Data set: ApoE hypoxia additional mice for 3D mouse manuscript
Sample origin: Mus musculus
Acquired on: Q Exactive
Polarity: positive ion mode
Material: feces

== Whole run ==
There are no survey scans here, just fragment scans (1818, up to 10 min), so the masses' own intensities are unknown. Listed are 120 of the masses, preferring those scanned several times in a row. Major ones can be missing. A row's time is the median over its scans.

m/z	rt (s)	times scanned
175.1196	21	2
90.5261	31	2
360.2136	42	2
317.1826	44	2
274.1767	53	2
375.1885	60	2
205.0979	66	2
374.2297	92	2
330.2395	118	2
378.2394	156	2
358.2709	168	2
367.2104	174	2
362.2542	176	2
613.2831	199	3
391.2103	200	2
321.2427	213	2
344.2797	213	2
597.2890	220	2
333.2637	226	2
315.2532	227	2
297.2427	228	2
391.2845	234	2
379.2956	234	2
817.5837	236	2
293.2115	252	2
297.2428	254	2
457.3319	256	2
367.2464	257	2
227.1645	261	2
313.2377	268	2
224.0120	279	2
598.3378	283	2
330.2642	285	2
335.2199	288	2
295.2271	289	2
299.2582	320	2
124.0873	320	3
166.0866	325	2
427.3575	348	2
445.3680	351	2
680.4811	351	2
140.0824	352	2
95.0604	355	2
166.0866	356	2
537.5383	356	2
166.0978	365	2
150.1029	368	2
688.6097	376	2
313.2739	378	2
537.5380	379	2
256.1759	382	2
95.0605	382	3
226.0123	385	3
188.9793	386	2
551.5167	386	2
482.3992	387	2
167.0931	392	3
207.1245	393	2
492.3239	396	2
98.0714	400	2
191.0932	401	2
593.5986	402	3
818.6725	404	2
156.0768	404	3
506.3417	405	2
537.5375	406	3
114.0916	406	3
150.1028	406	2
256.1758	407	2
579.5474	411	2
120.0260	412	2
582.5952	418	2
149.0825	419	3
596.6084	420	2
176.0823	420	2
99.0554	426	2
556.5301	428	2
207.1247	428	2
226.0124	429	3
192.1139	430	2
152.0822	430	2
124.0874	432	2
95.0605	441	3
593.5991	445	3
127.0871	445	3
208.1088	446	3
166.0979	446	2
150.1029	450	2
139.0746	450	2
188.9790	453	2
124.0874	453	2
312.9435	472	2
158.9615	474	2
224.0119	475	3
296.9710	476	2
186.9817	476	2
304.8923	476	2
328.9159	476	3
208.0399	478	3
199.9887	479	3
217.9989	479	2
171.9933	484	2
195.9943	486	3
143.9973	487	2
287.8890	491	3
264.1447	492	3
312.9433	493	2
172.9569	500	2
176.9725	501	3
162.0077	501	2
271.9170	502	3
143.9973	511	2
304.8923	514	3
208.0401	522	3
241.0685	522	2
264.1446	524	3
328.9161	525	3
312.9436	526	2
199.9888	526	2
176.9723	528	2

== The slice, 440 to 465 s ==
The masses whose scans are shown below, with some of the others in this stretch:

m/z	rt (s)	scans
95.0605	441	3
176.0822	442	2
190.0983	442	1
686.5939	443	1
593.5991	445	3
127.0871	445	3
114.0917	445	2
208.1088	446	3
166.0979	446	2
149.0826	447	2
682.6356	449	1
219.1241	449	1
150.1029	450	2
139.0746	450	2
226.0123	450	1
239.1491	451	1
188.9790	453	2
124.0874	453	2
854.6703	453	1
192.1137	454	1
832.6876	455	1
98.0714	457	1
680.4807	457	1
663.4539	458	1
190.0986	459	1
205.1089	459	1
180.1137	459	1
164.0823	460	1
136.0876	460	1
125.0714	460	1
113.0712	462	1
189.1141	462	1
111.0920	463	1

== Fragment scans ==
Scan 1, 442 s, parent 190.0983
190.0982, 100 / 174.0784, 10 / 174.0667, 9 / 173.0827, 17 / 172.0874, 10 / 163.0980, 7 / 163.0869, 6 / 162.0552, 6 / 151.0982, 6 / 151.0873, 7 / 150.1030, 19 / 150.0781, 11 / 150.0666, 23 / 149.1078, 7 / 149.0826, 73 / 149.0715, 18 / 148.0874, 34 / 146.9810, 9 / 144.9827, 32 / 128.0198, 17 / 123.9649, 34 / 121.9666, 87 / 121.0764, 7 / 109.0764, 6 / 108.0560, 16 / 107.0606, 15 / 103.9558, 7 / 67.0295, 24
Best ion formula, uncertain: C10H12N3O+. The call may need more than this one scan.

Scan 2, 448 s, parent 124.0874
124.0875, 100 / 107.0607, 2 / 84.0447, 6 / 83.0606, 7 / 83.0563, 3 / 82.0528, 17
The ion is C6H10N3+.
Fragment ions: 83.0606 C4H7N2+ (loss of C2H3N); 107.0607 C6H7N2+ (loss of NH3); 124.0875 precursor

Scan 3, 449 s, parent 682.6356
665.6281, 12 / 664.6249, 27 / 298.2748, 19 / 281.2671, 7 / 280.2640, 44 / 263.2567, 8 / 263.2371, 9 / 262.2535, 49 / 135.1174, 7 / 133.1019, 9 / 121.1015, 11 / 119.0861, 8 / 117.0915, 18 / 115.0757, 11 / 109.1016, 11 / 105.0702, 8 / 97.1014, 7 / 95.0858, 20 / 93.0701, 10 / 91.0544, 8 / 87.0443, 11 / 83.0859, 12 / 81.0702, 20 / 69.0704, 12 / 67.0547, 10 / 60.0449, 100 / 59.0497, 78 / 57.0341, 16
The ion is C42H84NO5+.
Fragment ions: 57.0341 C3H5O+; 59.0497 C3H7O+; 60.0449 C2H6NO+; 67.0547 C5H7+; 69.0704 C5H9+; 81.0702 C6H9+; 83.0859 C6H11+; 87.0443 C4H7O2+; 91.0544 C7H7+; 93.0701 C7H9+; 95.0858 C7H11+; 97.1014 C7H13+; 105.0702 C8H9+; 109.1016 C8H13+; 115.0757 C6H11O2+; 117.0915 C6H13O2+; 119.0861 C9H11+; 121.1015 C9H13+; 133.1019 C10H13+; 135.1174 C10H15+; 262.2535 C18H32N+; 263.2371 C18H31O+; 280.2640 C18H34NO+; 298.2748 C18H36NO2+; 664.6249 C42H82NO4+ (loss of H2O)

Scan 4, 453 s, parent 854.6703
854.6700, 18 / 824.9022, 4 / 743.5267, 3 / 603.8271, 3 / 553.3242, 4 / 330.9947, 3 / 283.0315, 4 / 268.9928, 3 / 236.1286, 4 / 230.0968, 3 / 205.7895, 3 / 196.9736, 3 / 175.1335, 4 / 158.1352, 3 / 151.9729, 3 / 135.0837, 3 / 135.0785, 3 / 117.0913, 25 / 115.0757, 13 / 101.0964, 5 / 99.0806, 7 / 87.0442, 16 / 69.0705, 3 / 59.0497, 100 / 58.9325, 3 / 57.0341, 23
[M+Na]+ of HexCer 41:0;O4, C47H93NO10. Another ion of the same compound would help confirm this.
Fragment ions: 57.0341 C3H5O+; 59.0497 C3H7O+; 87.0442 C4H7O2+; 99.0806 C6H11O+; 101.0964 C6H13O+; 115.0757 C6H11O2+; 117.0913 C6H13O2+; 236.1286 C13H18NO3+; 854.6700 precursor

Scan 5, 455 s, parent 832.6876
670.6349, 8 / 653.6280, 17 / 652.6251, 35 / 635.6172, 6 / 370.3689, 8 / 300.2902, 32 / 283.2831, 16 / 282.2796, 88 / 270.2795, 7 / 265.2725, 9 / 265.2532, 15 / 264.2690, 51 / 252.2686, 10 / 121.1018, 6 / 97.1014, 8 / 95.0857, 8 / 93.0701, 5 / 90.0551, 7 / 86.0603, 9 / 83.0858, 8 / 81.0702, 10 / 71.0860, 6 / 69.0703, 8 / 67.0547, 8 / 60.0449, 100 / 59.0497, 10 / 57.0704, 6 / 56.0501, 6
Comes out with scan 4, and the two masses fit one molecule, C47H93NO10, as [M+Na]+ there and [M+H]+ here. That would make the ion C47H94NO10+.
Fragment ions: 56.0501 C3H6N+; 57.0704 C4H9+; 59.0497 C3H7O+; 60.0449 C2H6NO+; 67.0547 C5H7+; 69.0703 C5H9+; 71.0860 C5H11+; 81.0702 C6H9+; 83.0858 C6H11+; 86.0603 C4H8NO+; 90.0551 C3H8NO2+; 93.0701 C7H9+; 95.0857 C7H11+; 97.1014 C7H13+; 121.1018 C9H13+; 252.2686 C17H34N+; 264.2690 C18H34N+; 265.2532 C18H33O+; 270.2795 C17H36NO+; 282.2796 C18H36NO+; 300.2902 C18H38NO2+; 370.3689 C23H48NO2+; 652.6251 C41H82NO4+; 670.6349 C41H84NO5+

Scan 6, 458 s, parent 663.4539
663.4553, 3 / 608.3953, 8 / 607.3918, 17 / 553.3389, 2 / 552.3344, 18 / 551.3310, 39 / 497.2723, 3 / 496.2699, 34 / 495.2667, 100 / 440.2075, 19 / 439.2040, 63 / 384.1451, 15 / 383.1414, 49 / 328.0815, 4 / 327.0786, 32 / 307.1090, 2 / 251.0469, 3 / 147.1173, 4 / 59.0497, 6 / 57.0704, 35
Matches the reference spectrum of Tris(2,4-di-tert-butylphenyl)phosphate. Formula C42H63O4P, ion [M+H]+, structure CC(C)(C)c1ccc(OP(=O)(Oc2ccc(C(C)(C)C)cc2C(C)(C)C)Oc2ccc(C(C)(C)C)cc2C(C)(C)C)c(C(C)(C)C)c1.
Fragment ions: 327.0786 C18H16O4P+; 383.1414 C22H24O4P+; 439.2040 C26H32O4P+; 495.2667 C30H40O4P+; 551.3310 C34H48O4P+; 607.3918 C38H56O4P+ (loss of C4H8); 663.4553 precursor

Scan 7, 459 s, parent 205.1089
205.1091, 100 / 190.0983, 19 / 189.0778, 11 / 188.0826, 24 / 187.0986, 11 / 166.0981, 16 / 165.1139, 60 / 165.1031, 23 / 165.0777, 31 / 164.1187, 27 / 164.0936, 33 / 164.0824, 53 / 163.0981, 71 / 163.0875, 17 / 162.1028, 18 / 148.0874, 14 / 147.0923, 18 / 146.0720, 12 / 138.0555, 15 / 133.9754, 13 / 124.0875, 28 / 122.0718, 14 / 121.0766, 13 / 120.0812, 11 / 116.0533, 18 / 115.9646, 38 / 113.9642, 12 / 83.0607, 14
Best ion formula, uncertain: C10H13N4O+. Another ion of the same compound would help confirm this.
Fragment ions: 83.0607 C4H7N2+; 120.0812 C8H10N+ (loss of C2H3N3O); 121.0766 C7H9N2+ (loss of C3H4N2O); 122.0718 C6H8N3+ (loss of C4H5NO); 124.0875 C6H10N3+ (loss of C4H3NO); 146.0720 C8H8N3+ (loss of C2H5NO); 147.0923 C9H11N2+ (loss of CH2N2O); 148.0874 C8H10N3+ (loss of C2H3NO); 162.1028 C9H12N3+ (loss of HNCO); 163.0875 C9H11N2O+ (loss of CH2N2); 163.0981 C8H11N4+ (loss of C2H2O); 164.0824 C8H10N3O+ (loss of C2H3N); 165.0777 C7H9N4O+ (loss of C3H4); 165.1031 C9H13N2O+ (loss of CN2); 166.0981 C8H12N3O+ (loss of C2HN); 187.0986 C10H11N4+ (loss of H2O); 188.0826 C10H10N3O+ (loss of NH3); 189.0778 C9H9N4O+ (loss of CH4); 205.1091 precursor

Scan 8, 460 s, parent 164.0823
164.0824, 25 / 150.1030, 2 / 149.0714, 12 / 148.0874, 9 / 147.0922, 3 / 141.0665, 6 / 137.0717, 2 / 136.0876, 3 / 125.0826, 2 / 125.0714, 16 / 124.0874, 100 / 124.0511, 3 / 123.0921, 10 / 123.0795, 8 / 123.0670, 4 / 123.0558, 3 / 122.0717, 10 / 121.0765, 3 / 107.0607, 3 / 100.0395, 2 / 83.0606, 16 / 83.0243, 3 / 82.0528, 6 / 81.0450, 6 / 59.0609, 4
Best ion formula, uncertain: C8H10N3O+.
Fragment ions: 59.0609 C2H7N2+; 81.0450 C4H5N2+ (loss of C4H5NO); 83.0606 C4H7N2+ (loss of C4H3NO); 122.0717 C6H8N3+ (loss of C2H2O); 125.0714 C6H9N2O+ (loss of C2HN); 164.0824 precursor

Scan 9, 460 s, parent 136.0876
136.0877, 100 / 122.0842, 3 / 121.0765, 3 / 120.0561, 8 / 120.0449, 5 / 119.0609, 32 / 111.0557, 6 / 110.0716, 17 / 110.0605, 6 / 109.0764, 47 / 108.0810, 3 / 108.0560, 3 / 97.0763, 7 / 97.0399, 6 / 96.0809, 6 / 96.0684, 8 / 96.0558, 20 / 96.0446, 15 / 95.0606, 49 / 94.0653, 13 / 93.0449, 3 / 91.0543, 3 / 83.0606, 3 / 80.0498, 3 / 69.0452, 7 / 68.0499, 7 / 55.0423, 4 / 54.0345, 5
The ion is C7H10N3+.
Fragment ions: 54.0345 C3H4N+ (loss of C4H6N2); 68.0499 C4H6N+ (loss of C3H4N2); 69.0452 C3H5N2+ (loss of C4H5N); 80.0498 C5H6N+ (loss of C2H4N2); 83.0606 C4H7N2+ (loss of C3H3N); 93.0449 C5H5N2+ (loss of C2H5N); 94.0653 C6H8N+ (loss of CH2N2); 95.0606 C5H7N2+ (loss of C2H3N); 96.0558 C4H6N3+ (loss of C3H4); 96.0809 C6H10N+ (loss of CN2); 97.0763 C5H9N2+ (loss of C2HN); 108.0560 C5H6N3+ (loss of C2H4); 109.0764 C6H9N2+ (loss of HCN); 110.0716 C5H8N3+ (loss of C2H2); 119.0609 C7H7N2+ (loss of NH3); 120.0561 C6H6N3+ (loss of CH4); 136.0877 precursor

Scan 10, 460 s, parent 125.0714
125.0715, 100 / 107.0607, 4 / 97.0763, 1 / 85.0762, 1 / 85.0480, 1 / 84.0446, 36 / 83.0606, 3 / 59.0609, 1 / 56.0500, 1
The ion is C6H9N2O+.
Fragment ions: 83.0606 C4H7N2+ (loss of C2H2O); 84.0446 C4H6NO+ (loss of C2H3N); 107.0607 C6H7N2+ (loss of H2O); 125.0715 precursor

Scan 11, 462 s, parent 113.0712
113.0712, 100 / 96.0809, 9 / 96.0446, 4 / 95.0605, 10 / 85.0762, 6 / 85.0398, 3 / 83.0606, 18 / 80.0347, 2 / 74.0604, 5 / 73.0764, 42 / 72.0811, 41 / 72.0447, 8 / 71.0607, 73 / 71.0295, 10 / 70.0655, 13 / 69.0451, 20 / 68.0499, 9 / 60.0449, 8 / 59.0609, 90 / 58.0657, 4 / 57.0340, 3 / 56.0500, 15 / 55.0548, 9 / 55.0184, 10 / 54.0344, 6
The ion is C5H9N2O+.
Fragment ions: 54.0344 C3H4N+ (loss of C2H5NO); 55.0184 C3H3O+ (loss of C2H6N2); 55.0548 C4H7+ (loss of CH2N2O); 56.0500 C3H6N+ (loss of C2H3NO); 59.0609 C2H7N2+ (loss of C3H2O); 60.0449 C2H6NO+ (loss of C3H3N); 68.0499 C4H6N+ (loss of CH3NO); 69.0451 C3H5N2+ (loss of C2H4O); 70.0655 C4H8N+ (loss of HNCO); 71.0607 C3H7N2+ (loss of C2H2O); 72.0447 C3H6NO+ (loss of C2H3N); 74.0604 C3H8NO+ (loss of C2HN); 83.0606 C4H7N2+ (loss of CH2O); 85.0762 C4H9N2+ (loss of CO); 95.0605 C5H7N2+ (loss of H2O); 96.0446 C5H6NO+ (loss of NH3); 113.0712 precursor

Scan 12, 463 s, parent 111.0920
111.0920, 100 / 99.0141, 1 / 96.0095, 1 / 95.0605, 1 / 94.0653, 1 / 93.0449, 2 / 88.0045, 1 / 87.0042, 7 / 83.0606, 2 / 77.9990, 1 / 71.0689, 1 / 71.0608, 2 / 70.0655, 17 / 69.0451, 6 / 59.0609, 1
The ion is C6H11N2+.
Fragment ions: 59.0609 C2H7N2+ (loss of C4H4); 69.0451 C3H5N2+ (loss of C3H6); 70.0655 C4H8N+ (loss of C2H3N); 71.0608 C3H7N2+ (loss of C3H4); 83.0606 C4H7N2+ (loss of C2H4); 111.0920 precursor

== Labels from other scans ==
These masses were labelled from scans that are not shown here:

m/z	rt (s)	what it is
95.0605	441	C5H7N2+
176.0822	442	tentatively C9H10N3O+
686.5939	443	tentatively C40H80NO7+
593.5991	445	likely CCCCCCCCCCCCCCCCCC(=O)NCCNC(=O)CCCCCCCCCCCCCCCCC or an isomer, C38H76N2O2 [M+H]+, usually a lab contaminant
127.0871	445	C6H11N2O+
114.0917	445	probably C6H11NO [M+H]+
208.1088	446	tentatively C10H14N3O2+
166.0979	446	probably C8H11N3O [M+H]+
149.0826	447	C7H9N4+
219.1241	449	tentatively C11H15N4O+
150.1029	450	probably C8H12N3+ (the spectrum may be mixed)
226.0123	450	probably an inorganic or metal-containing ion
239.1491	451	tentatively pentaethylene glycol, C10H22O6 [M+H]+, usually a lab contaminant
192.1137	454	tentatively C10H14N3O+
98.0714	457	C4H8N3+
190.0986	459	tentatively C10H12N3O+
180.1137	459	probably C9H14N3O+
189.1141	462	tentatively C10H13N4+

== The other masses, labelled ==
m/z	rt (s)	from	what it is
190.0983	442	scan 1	tentatively C10H12N3O+
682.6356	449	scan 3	C42H84NO5+
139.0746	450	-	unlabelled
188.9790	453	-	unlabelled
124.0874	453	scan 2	C6H10N3+
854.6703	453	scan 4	likely HexCer 41:0;O4, C47H93NO10 [M+Na]+
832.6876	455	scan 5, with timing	probably [M+H]+ of the molecule that gives 854.6703 (likely HexCer 41:0;O4)
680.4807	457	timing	probably [M+NH4]+ of the molecule that gives 663.4539 (putatively Tris(2,4-di-tert-butylphenyl)phosphate), usually a lab contaminant
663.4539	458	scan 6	putatively Tris(2,4-di-tert-butylphenyl)phosphate, C42H63O4P [M+H]+, usually a lab contaminant
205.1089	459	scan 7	tentatively C10H13N4O+
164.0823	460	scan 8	tentatively C8H10N3O+
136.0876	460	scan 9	C7H10N3+
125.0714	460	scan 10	C6H9N2O+
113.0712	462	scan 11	C5H9N2O+
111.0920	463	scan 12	C6H11N2+

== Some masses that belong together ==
- At 453 s, 2 masses probably come from one molecule, likely HexCer 41:0;O4 (C47H93NO10): 854.6703 [M+Na]+ and 832.6876 [M+H]+.
- At 458 s, 2 masses probably come from one molecule, putatively Tris(2,4-di-tert-butylphenyl)phosphate (C42H63O4P), usually a lab contaminant: 663.4539 [M+H]+ and 680.4807 [M+NH4]+.